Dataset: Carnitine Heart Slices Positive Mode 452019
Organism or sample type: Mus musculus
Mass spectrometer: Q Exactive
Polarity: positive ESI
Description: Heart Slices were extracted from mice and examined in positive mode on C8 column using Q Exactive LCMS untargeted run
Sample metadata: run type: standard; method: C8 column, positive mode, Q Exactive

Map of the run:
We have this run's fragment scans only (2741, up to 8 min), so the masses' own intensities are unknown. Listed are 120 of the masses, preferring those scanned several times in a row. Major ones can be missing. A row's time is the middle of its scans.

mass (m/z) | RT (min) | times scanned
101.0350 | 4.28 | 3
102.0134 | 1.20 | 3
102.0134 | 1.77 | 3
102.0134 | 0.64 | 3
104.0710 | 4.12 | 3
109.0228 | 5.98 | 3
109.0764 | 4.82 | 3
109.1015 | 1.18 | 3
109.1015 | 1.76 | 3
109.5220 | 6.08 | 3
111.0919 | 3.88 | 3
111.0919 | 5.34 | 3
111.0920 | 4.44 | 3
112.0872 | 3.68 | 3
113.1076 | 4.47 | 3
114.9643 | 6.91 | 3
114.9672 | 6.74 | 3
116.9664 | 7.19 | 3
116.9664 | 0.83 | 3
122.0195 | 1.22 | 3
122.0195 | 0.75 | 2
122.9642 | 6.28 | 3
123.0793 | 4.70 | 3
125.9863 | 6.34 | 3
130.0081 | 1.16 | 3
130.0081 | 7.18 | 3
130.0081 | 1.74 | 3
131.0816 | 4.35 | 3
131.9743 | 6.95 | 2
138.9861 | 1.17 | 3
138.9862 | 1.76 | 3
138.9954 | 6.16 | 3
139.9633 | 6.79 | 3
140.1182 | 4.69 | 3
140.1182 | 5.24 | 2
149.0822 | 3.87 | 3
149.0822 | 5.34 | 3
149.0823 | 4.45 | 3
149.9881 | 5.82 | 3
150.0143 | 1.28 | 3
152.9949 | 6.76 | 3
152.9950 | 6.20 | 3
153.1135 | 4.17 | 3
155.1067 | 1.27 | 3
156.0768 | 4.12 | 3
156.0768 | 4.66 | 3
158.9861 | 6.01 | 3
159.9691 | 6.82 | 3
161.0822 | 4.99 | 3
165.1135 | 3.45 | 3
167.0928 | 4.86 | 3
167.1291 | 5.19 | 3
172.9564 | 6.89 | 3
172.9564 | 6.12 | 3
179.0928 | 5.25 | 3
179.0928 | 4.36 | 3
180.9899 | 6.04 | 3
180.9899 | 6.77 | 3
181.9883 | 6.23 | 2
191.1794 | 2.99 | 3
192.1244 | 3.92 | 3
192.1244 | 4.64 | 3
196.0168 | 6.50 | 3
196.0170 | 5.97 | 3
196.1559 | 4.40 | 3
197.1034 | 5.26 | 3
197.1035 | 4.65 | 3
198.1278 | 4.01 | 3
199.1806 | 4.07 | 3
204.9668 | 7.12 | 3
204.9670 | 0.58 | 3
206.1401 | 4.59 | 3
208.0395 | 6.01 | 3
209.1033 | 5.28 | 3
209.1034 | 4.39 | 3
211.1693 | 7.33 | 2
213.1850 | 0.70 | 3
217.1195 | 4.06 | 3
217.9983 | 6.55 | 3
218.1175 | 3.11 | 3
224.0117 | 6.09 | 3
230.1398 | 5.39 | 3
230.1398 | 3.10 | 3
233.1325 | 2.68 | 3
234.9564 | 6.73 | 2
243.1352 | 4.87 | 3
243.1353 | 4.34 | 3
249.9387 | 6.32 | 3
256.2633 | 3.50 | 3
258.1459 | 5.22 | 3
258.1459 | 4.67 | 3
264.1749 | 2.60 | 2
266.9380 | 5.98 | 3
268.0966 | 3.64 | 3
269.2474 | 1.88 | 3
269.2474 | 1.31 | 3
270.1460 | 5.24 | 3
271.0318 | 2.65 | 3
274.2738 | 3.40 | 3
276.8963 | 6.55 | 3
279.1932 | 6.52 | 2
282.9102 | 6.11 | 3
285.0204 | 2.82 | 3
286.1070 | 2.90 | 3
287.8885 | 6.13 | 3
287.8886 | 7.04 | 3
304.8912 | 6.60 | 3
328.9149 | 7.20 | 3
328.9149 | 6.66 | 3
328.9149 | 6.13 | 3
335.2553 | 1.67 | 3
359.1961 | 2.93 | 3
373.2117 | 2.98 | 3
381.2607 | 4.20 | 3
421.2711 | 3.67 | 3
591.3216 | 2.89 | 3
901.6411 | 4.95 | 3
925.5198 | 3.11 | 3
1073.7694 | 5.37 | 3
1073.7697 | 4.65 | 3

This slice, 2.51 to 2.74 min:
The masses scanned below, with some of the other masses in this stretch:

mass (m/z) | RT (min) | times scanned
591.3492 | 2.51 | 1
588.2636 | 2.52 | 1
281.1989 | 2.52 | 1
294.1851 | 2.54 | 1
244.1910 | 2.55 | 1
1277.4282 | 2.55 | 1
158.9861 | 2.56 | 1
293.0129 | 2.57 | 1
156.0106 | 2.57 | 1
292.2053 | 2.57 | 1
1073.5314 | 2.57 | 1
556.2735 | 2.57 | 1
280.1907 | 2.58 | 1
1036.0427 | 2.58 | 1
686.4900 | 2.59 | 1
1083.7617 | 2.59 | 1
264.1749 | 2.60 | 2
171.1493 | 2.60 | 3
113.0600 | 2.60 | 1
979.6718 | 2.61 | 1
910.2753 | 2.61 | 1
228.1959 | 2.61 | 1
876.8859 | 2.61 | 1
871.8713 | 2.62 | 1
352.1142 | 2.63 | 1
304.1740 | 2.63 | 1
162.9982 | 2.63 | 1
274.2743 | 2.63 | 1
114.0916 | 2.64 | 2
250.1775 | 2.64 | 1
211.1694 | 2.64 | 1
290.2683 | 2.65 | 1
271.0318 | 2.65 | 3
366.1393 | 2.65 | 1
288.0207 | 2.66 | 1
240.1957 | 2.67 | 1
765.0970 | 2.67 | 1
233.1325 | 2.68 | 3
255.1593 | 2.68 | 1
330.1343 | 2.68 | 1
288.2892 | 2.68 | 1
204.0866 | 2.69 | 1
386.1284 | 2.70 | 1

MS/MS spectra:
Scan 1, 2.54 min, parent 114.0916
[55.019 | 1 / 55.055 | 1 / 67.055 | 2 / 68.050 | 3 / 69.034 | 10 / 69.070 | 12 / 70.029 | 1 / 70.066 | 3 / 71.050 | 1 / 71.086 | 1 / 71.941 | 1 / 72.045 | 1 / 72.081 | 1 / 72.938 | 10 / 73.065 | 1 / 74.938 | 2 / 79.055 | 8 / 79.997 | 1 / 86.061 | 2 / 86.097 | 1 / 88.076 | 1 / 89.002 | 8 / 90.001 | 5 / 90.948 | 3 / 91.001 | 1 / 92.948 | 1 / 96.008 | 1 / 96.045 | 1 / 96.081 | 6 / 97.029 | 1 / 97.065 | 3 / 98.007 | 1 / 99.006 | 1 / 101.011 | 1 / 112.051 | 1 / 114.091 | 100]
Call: Ion C6H12NO+, likely [M+H]+ of C6H11NO; structure open. Confidence 0.72.
Chance of each structure:
  Caprolactam, OC1=NCCCCC1 as [M+H]+: 39%
  Aminocaproic acid, NCCCCCC(=O)O as [M+H-H2O]+: 15%
  not listed: 46%
Assigned peaks:
  55.019 C3H3O+ loss of C3H9N
  55.055 C4H7+ loss of C2H5NO
  67.055 C5H7+ loss of CH5NO
  68.050 C4H6N+ loss of C2H6O
  69.034 C4H5O+ loss of C2H7N
  69.070 C5H9+ loss of CH3NO
  70.029 C3H4NO+ loss of C3H8
  70.066 C4H8N+ loss of C2H4O
  71.050 C4H7O+ loss of C2H5N
  71.086 C5H11+ loss of HNCO
  72.045 C3H6NO+ loss of C3H6
  72.081 C4H10N+ loss of C2H2O
  73.065 C4H9O+ loss of C2H3N
  79.055 C6H7+ loss of H2O + NH3
  86.061 C4H8NO+ loss of C2H4
  86.097 C5H12N+ loss of CO
  88.076 C4H10NO+ loss of C2H2
  96.081 C6H10N+ loss of H2O
  97.065 C6H9O+ loss of NH3
  114.091 C6H12NO+ precursor

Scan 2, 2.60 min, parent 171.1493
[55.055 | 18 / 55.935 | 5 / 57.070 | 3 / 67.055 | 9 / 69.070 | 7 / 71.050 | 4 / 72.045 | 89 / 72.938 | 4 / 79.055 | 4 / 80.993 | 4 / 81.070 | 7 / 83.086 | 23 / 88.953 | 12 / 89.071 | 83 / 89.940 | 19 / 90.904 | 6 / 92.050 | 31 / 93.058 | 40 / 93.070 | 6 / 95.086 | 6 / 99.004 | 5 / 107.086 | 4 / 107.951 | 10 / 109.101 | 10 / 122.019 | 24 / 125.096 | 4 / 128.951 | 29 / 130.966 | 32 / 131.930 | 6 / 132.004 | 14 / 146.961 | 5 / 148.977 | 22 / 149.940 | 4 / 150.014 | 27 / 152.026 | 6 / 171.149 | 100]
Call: Ion C9H19N2O+, likely [M+H]+ of C9H18N2O; structure open. Confidence 0.90.
Assigned peaks:
  55.055 C4H7+
  67.055 C5H7+
  69.070 C5H9+
  71.050 C4H7O+
  72.045 C3H6NO+ loss of C6H13N
  79.055 C6H7+
  81.070 C6H9+ loss of C3H10N2O
  83.086 C6H11+ loss of C3H8N2O
  89.071 C3H9N2O+ loss of C6H10
  92.050 C6H6N+
  93.058 C6H7N+•
  93.070 C7H9+
  95.086 C7H11+ loss of C2H8N2O
  109.101 C8H13+ loss of CH6N2O
  125.096 C8H13O+ loss of CH6N2
  171.149 C9H19N2O+ precursor

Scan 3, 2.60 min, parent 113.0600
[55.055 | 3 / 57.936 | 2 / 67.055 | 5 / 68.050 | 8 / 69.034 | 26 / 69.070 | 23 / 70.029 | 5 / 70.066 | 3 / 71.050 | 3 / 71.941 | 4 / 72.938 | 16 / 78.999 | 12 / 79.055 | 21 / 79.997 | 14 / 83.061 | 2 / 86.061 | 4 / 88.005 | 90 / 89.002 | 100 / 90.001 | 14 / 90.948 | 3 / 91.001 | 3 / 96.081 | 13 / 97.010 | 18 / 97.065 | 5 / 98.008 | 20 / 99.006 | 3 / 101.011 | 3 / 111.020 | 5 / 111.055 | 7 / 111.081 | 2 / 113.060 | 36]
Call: Composition C6H9O2+; not identified further. May be an in-source fragment. Much of the strong signal is not assigned to this ion.

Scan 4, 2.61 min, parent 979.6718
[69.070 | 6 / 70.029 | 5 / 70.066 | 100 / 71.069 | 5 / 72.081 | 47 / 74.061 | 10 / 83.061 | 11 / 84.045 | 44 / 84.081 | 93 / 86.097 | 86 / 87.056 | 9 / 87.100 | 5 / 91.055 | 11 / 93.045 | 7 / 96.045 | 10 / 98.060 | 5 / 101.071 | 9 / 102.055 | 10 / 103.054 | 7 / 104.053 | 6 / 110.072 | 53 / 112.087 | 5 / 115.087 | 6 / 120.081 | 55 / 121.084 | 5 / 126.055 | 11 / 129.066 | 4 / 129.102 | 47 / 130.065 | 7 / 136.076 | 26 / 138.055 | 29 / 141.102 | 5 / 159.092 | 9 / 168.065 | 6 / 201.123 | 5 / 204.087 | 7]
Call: Low-mass fragments fit 168.065 C8H10NO3+, 159.092 C10H11N2+, 141.102 C7H13N2O+, 138.055 C7H8NO2+, 136.076 C8H10NO+, 130.065 C9H8N+, 129.102 C6H13N2O+, 126.055 C6H8NO2+, 120.081 C8H10N+, 115.087 C5H11N2O+, 110.072 C5H8N3+, 103.054 C8H7+, 102.055 C4H8NO2+, 101.071 C4H9N2O+, 96.045 C5H6NO+, 93.045 C5H5N2+, 91.055 C7H7+, 87.056 C3H7N2O+, 86.097 C5H12N+, 84.081 C5H10N+, 84.045 C4H6NO+, 83.061 C4H7N2+, 74.061 C3H8NO+, 72.081 C4H10N+, 70.029 C3H4NO+. No confident formula. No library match.

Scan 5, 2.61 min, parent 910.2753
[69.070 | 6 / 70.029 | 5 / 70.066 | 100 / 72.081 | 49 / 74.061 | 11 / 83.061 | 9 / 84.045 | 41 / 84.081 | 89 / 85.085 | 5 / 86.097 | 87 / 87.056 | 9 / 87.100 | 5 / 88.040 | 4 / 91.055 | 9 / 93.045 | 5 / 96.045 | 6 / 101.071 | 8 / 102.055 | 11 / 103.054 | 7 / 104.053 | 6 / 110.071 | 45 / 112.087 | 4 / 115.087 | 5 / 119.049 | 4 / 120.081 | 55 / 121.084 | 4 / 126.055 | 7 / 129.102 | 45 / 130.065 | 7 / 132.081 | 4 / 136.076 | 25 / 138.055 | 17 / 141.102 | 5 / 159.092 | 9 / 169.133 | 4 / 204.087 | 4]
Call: Low-mass fragments fit 159.092 C10H11N2+, 138.055 C7H8NO2+, 136.076 C8H10NO+, 130.065 C9H8N+, 129.102 C6H13N2O+, 126.055 C6H8NO2+, 120.081 C8H10N+, 115.087 C5H11N2O+, 110.071 C5H8N3+, 103.054 C8H7+, 102.055 C4H8NO2+, 101.071 C4H9N2O+, 96.045 C5H6NO+, 91.055 C7H7+, 87.056 C3H7N2O+, 86.097 C5H12N+, 84.081 C5H10N+, 84.045 C4H6NO+, 83.061 C4H7N2+, 74.061 C3H8NO+, 72.081 C4H10N+, 70.066 C4H8N+. No confident formula. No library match.

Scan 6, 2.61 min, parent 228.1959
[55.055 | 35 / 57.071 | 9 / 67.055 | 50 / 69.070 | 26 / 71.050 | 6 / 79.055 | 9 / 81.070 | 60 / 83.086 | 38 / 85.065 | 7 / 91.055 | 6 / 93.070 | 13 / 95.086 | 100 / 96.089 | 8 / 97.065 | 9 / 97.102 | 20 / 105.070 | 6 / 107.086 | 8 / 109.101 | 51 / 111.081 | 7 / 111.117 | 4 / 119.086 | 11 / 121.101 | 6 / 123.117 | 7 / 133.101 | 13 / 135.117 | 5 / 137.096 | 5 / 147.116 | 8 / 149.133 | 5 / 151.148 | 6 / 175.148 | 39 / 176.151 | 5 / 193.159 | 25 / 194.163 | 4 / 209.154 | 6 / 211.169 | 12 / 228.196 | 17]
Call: Composition C13H26NO2+; not identified further. Confidence 0.90.
Assigned peaks:
  55.055 C4H7+
  57.071 C4H9+
  67.055 C5H7+
  69.070 C5H9+
  71.050 C4H7O+
  79.055 C6H7+
  81.070 C6H9+
  83.086 C6H11+
  85.065 C5H9O+
  91.055 C7H7+
  93.070 C7H9+
  95.086 C7H11+
  97.065 C6H9O+
  97.102 C7H13+
  105.070 C8H9+
  107.086 C8H11+
  109.101 C8H13+
  111.081 C7H11O+
  119.086 C9H11+
  121.101 C9H13+
  123.117 C9H15+
  133.101 C10H13+
  135.117 C10H15+
  147.116 C11H15+
  149.133 C11H17+
  151.148 C11H19+ loss of C2H7NO2
  175.148 C13H19+ loss of 2 H2O + NH3
  193.159 C13H21O+ loss of H2O + NH3
  211.169 C13H23O2+ loss of NH3
  228.196 C13H26NO2+ precursor

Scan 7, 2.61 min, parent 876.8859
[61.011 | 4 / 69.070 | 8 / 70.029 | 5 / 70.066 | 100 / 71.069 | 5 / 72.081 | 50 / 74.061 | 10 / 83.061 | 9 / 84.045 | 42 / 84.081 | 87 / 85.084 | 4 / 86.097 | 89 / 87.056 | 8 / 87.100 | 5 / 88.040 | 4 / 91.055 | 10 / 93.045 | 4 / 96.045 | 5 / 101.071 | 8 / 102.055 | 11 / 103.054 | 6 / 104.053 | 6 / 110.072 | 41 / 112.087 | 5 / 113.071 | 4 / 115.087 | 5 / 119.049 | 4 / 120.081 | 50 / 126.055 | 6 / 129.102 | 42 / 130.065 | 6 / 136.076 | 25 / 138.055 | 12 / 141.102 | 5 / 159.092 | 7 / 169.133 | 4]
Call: Low-mass fragments fit 159.092 C10H11N2+, 138.055 C7H8NO2+, 136.076 C8H10NO+, 130.065 C9H8N+, 129.102 C6H13N2O+, 126.055 C6H8NO2+, 120.081 C8H10N+, 112.087 C5H10N3+, 110.072 C5H8N3+, 103.054 C8H7+, 102.055 C4H8NO2+, 101.071 C4H9N2O+, 91.055 C7H7+, 87.056 C3H7N2O+, 86.097 C5H12N+, 84.081 C5H10N+, 84.045 C4H6NO+, 83.061 C4H7N2+, 74.061 C3H8NO+, 72.081 C4H10N+, 70.066 C4H8N+. No confident formula. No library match.

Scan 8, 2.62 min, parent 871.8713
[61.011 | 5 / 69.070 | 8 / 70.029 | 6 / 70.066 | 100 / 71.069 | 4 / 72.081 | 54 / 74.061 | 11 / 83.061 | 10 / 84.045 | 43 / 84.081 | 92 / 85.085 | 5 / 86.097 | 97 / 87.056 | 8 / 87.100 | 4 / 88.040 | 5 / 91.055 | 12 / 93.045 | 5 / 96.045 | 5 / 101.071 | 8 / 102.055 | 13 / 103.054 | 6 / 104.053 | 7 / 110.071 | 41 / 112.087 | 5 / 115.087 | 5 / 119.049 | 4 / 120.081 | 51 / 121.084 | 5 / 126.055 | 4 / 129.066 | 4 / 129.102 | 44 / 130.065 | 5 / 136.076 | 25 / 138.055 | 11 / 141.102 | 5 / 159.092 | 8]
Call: Low-mass fragments fit 159.092 C10H11N2+, 138.055 C7H8NO2+, 136.076 C8H10NO+, 130.065 C9H8N+, 129.102 C6H13N2O+, 120.081 C8H10N+, 110.071 C5H8N3+, 103.054 C8H7+, 102.055 C4H8NO2+, 101.071 C4H9N2O+, 96.045 C5H6NO+, 91.055 C7H7+, 87.056 C3H7N2O+, 86.097 C5H12N+, 84.081 C5H10N+, 84.045 C4H6NO+, 83.061 C4H7N2+, 74.061 C3H8NO+, 72.081 C4H10N+, 70.066 C4H8N+, 70.029 C3H4NO+. No confident formula. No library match.

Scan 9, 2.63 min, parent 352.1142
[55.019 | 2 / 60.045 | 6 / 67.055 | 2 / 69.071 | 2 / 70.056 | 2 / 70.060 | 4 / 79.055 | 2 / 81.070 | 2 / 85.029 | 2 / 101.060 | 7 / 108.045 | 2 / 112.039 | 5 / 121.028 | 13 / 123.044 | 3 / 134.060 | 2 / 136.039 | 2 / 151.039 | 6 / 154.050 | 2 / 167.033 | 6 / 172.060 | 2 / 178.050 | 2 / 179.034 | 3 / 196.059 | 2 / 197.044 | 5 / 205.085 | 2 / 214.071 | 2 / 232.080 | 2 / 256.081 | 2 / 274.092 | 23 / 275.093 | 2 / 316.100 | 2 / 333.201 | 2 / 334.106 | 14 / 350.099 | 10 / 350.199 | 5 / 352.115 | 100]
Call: Reads as calcium adduct ion (CaC11H24N2O8+). Confidence 0.50.

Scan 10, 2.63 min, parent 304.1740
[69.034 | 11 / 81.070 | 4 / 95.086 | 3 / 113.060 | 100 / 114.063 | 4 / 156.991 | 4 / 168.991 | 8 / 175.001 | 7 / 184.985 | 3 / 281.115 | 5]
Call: Likely C=C(C)C(=O)OCCOCCOCCOC(=O)C(=C)C (C14H22O6, [M+NH4]+). Confidence 0.72.
Chance of each structure for C14H22O6 [M+NH4]+:
  C=C(C)C(=O)OCCOCCOCCOC(=O)C(=C)C: 72%
  not listed: 28%
Assigned peaks:
  69.034 C4H5O+ from *C(=O)C(=C)C
  113.060 C6H9O2+ from *CCOC(=O)C(=C)C

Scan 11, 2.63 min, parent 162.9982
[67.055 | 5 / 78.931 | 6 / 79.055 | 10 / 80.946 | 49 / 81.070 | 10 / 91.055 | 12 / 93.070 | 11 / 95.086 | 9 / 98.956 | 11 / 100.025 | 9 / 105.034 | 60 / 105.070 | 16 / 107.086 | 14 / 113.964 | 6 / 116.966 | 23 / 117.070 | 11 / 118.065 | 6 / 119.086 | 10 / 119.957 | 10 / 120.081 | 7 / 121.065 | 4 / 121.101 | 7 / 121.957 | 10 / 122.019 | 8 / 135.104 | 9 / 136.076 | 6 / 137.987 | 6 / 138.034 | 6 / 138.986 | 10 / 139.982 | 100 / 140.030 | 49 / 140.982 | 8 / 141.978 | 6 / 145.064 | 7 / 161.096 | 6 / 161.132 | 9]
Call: Likely inorganic or metal-containing ion. Confidence 0.80.

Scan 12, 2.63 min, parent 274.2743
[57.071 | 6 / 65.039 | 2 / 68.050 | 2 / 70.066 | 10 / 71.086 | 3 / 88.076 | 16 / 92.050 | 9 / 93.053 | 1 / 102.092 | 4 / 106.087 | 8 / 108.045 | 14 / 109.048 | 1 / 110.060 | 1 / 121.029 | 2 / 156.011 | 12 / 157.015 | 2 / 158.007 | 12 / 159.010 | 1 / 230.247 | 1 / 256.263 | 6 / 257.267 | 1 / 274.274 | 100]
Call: Composition C16H36NO2+; not identified further. Confidence 0.99.
Assigned peaks:
  57.071 C4H9+
  65.039 C5H5+
  71.086 C5H11+
  230.247 C14H32NO+ loss of C2H4O
  256.263 C16H34NO+ loss of H2O
  274.274 C16H36NO2+ precursor

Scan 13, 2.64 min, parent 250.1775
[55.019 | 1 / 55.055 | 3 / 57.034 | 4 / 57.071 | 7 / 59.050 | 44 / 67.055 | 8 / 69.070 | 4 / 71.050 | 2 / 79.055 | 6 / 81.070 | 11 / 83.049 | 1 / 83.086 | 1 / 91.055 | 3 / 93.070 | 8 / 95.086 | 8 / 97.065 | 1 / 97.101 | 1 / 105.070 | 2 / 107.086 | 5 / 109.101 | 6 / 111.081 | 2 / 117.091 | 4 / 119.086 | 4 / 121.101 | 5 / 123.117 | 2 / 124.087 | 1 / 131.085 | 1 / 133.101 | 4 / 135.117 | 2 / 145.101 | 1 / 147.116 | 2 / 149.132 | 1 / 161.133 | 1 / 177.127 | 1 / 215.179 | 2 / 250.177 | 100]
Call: Composition C13H25NNaO2+; not identified further. This ion alone may not settle the call. Confidence 0.97.
Assigned peaks:
  55.055 C4H7+
  57.034 C3H5O+
  57.071 C4H9+
  59.050 C3H7O+
  67.055 C5H7+
  69.070 C5H9+
  79.055 C6H7+
  81.070 C6H9+
  91.055 C7H7+
  93.070 C7H9+
  95.086 C7H11+
  107.086 C8H11+
  109.101 C8H13+
  117.091 C6H13O2+
  119.086 C9H11+
  121.101 C9H13+
  133.101 C10H13+
  135.117 C10H15+
  250.177 C13H25NNaO2+ precursor

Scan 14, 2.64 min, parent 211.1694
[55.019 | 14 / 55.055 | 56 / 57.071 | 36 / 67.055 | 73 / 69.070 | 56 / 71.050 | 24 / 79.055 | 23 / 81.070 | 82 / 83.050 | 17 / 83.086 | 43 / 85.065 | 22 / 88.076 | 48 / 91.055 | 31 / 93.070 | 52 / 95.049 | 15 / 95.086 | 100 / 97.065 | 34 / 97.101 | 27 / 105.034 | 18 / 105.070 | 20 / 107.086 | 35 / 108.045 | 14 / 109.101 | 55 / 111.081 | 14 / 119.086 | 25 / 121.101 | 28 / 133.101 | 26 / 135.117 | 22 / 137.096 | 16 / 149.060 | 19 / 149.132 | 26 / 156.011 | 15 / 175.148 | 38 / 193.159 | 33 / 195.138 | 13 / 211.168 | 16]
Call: Mass differences fit H2O to 193.159, 2 H2O to 175.148. Low-mass fragments fit 149.132 C11H17+, 137.096 C9H13O+, 135.117 C10H15+, 121.101 C9H13+, 111.081 C7H11O+, 109.101 C8H13+, 107.086 C8H11+, 97.101 C7H13+, 97.065 C6H9O+, 95.086 C7H11+, 95.049 C6H7O+, 93.070 C7H9+, 85.065 C5H9O+, 83.086 C6H11+, 83.050 C5H7O+, 81.070 C6H9+, 79.055 C6H7+, 71.050 C4H7O+, 69.070 C5H9+. No confident formula. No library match.

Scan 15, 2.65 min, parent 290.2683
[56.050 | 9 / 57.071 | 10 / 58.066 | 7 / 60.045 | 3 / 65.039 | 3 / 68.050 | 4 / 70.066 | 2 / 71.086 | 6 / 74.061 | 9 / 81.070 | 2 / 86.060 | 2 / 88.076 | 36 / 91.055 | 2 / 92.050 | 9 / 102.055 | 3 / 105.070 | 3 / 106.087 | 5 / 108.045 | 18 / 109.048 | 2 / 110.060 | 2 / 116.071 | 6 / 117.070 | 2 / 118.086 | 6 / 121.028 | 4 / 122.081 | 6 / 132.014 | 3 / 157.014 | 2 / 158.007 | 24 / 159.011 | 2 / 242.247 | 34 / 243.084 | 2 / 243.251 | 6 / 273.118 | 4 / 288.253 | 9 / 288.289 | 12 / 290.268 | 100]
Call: Tentative composition C16H36NO3+. Confidence 0.81.
Chance of each structure for C16H36NO3 [M]+:
  dodecyl-hydroxy-bis(2-hydroxyethyl)azanium, CCCCCCCCCCCC[N+](O)(CCO)CCO: 23%
  not listed: 77%
Assigned peaks:
  56.050 C3H6N+
  57.071 C4H9+
  58.066 C3H8N+
  60.045 C2H6NO+
  65.039 C5H5+
  68.050 C4H6N+
  70.066 C4H8N+
  71.086 C5H11+
  74.061 C3H8NO+
  81.070 C6H9+
  86.060 C4H8NO+
  88.076 C4H10NO+
  91.055 C7H7+
  102.055 C4H8NO2+
  105.070 C8H9+
  106.087 C4H12NO2+
  116.071 C5H10NO2+
  118.086 C5H12NO2+
  122.081 C4H12NO3+
  242.247 C15H32NO+ loss of CH4O2
  290.268 C16H36NO3+ precursor

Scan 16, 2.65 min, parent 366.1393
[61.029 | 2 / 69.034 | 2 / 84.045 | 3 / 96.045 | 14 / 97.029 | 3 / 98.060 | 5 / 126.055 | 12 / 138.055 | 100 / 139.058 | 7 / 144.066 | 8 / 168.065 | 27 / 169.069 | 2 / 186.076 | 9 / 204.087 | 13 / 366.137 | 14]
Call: Gal.beta.1-4GlcNAc, CC(=O)NC1C(O)OC(CO)C(OC2OC(CO)C(O)C(O)C2O)C1O or a close isomer (C14H25NO11, [M+H-H2O]+). Confidence 0.95.
Chance of each structure for C14H25NO11 [M+H-H2O]+:
  Gal.beta.1-4GlcNAc, CC(=O)NC1C(O)OC(CO)C(OC2OC(CO)C(O)C(O)C2O)C1O: 33%
  Glycan Lacto-N-biose, CC(=O)NC1C(O)OC(CO)C(O)C1OC1OC(CO)C(O)C(O)C1O: 6%
  not listed: 61%
Assigned peaks:
  96.045 C5H6NO+
  98.060 C5H8NO+
  126.055 C6H8NO2+
  138.055 C7H8NO2+
  144.066 C6H10NO3+
  168.065 C8H10NO3+
  186.076 C8H12NO4+
  204.087 C8H14NO5+
  366.137 C14H24NO10+ precursor

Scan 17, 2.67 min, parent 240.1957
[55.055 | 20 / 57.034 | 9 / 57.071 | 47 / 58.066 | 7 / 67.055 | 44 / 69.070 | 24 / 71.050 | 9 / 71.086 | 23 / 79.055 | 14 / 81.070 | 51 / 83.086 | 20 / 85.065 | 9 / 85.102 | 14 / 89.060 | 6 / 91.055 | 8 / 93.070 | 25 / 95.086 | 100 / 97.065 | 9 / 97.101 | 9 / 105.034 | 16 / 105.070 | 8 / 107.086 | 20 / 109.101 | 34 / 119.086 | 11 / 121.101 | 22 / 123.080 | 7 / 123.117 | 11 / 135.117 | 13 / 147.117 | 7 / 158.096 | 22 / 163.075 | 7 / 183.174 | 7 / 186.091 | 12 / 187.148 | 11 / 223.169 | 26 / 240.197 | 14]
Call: Ion C14H26NO2+, likely [M+NH4]+ of C14H22O2; structure open. Confidence 0.93.
Assigned peaks:
  55.055 C4H7+
  57.034 C3H5O+
  57.071 C4H9+
  67.055 C5H7+
  69.070 C5H9+
  71.050 C4H7O+
  71.086 C5H11+
  79.055 C6H7+
  81.070 C6H9+
  83.086 C6H11+
  85.065 C5H9O+
  85.102 C6H13+
  91.055 C7H7+
  93.070 C7H9+
  95.086 C7H11+
  97.065 C6H9O+
  97.101 C7H13+
  105.034 C7H5O+
  105.070 C8H9+
  107.086 C8H11+
  109.101 C8H13+
  119.086 C9H11+
  121.101 C9H13+
  123.080 C8H11O+
  123.117 C9H15+
  135.117 C10H15+
  147.117 C11H15+
  183.174 C12H23O+ loss of C2H3NO
  187.148 C14H19+ loss of 2 H2O + NH3
  223.169 C14H23O2+ loss of NH3
  240.197 C14H26NO2+ precursor

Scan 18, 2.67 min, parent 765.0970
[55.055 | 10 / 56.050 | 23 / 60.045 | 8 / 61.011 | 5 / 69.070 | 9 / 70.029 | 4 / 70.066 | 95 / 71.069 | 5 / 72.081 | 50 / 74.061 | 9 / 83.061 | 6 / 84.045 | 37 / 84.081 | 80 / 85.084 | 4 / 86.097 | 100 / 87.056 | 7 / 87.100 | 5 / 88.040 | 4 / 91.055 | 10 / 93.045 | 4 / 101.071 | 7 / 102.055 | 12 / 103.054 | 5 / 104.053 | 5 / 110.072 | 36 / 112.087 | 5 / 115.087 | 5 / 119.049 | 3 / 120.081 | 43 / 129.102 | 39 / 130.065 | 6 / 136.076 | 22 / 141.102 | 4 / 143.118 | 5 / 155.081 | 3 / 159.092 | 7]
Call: Low-mass fragments fit 159.092 C10H11N2+, 143.118 C7H15N2O+, 136.076 C8H10NO+, 130.065 C9H8N+, 129.102 C6H13N2O+, 120.081 C8H10N+, 110.072 C5H8N3+, 103.054 C8H7+, 102.055 C4H8NO2+, 101.071 C4H9N2O+, 91.055 C7H7+, 87.056 C3H7N2O+, 86.097 C5H12N+, 84.081 C5H10N+, 84.045 C4H6NO+, 83.061 C4H7N2+, 74.061 C3H8NO+, 72.081 C4H10N+, 70.066 C4H8N+. No confident formula. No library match.

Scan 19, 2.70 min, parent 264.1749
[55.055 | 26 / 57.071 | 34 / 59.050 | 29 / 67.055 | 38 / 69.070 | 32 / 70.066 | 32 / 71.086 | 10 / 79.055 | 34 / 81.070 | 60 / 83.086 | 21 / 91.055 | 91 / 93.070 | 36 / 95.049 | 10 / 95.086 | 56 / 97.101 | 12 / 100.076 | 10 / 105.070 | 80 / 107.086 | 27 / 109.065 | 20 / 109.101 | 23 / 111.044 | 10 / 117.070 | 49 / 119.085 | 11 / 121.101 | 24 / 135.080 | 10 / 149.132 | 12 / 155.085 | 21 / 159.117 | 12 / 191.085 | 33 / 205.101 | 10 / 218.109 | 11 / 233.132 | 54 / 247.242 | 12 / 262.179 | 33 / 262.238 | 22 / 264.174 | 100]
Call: [M+H]+ of C19H21N; probably Nortriptyline, CNCCC=C1c2ccccc2CCc2ccccc21 or a near isomer. Confidence 0.73.
Chance of each structure for C19H21N [M+H]+:
  Nortriptyline, CNCCC=C1c2ccccc2CCc2ccccc21: 21%
  CC=C1c2ccccc2CC(NC)Cc2ccccc21: 4%
  not listed: 75%
Assigned peaks:
  55.055 C4H7+
  57.071 C4H9+
  67.055 C5H7+
  69.070 C5H9+
  70.066 C4H8N+
  71.086 C5H11+
  79.055 C6H7+
  81.070 C6H9+
  83.086 C6H11+
  91.055 C7H7+
  93.070 C7H9+
  95.086 C7H11+
  97.101 C7H13+
  105.070 C8H9+
  107.086 C8H11+
  109.101 C8H13+
  117.070 C9H9+
  119.085 C9H11+
  121.101 C9H13+
  149.132 C11H17+
  155.085 C12H11+
  159.117 C12H15+
  191.085 C15H11+ loss of C4H11N
  205.101 C16H13+ loss of C3H9N
  218.109 C17H14+•
  233.132 C18H17+ loss of CH5N
  264.174 C19H22N+ precursor

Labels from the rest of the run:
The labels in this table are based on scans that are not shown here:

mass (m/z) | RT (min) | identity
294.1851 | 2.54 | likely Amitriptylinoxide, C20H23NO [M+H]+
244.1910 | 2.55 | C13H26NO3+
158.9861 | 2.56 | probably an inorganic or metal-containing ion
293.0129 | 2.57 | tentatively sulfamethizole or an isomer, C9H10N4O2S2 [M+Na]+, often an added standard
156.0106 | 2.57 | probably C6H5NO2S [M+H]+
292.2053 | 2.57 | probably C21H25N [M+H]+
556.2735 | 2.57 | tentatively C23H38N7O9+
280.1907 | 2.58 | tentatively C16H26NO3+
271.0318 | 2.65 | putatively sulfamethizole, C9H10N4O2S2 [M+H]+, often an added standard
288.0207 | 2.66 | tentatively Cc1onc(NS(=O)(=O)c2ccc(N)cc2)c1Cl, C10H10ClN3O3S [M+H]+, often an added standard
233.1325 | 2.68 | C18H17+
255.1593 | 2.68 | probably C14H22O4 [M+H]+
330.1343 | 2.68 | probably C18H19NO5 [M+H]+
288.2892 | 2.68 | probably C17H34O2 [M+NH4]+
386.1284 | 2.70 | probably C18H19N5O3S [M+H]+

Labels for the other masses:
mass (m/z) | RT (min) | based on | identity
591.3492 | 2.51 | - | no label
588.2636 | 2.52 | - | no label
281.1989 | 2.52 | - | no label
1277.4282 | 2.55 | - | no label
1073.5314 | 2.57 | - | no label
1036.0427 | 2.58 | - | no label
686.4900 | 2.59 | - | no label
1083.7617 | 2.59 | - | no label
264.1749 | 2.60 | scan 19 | likely Nortriptyline or an isomer, C19H21N [M+H]+
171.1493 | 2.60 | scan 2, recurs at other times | probably C9H18N2O [M+H]+ (perhaps background, or a peak's tail)
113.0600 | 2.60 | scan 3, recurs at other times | probably C6H9O2+ (the spectrum may be mixed) (perhaps background, or a peak's tail)
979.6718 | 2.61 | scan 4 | no label
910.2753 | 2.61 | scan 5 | no label
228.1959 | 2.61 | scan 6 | C13H26NO2+
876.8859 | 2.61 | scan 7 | no label
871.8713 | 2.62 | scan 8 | no label
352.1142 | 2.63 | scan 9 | probably a calcium adduct ion
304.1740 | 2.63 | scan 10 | likely C=C(C)C(=O)OCCOCCOCCOC(=O)C(=C)C, C14H22O6 [M+NH4]+, usually a lab contaminant
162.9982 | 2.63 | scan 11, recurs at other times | probably an inorganic or metal-containing ion (perhaps background, or a peak's tail)
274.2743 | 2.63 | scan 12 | C16H36NO2+
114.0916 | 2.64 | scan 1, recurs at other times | probably C6H11NO [M+H]+ (perhaps background, or a peak's tail)
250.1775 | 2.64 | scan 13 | probably C13H25NNaO2+
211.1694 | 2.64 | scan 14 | no label
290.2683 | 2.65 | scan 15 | tentatively C16H36NO3+
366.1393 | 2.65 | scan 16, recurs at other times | Gal.beta.1-4GlcNAc or an isomer, C14H25NO11 [M+H-H2O]+ (perhaps background, or a peak's tail)
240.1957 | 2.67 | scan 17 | probably C14H22O2 [M+NH4]+
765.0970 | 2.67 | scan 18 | no label
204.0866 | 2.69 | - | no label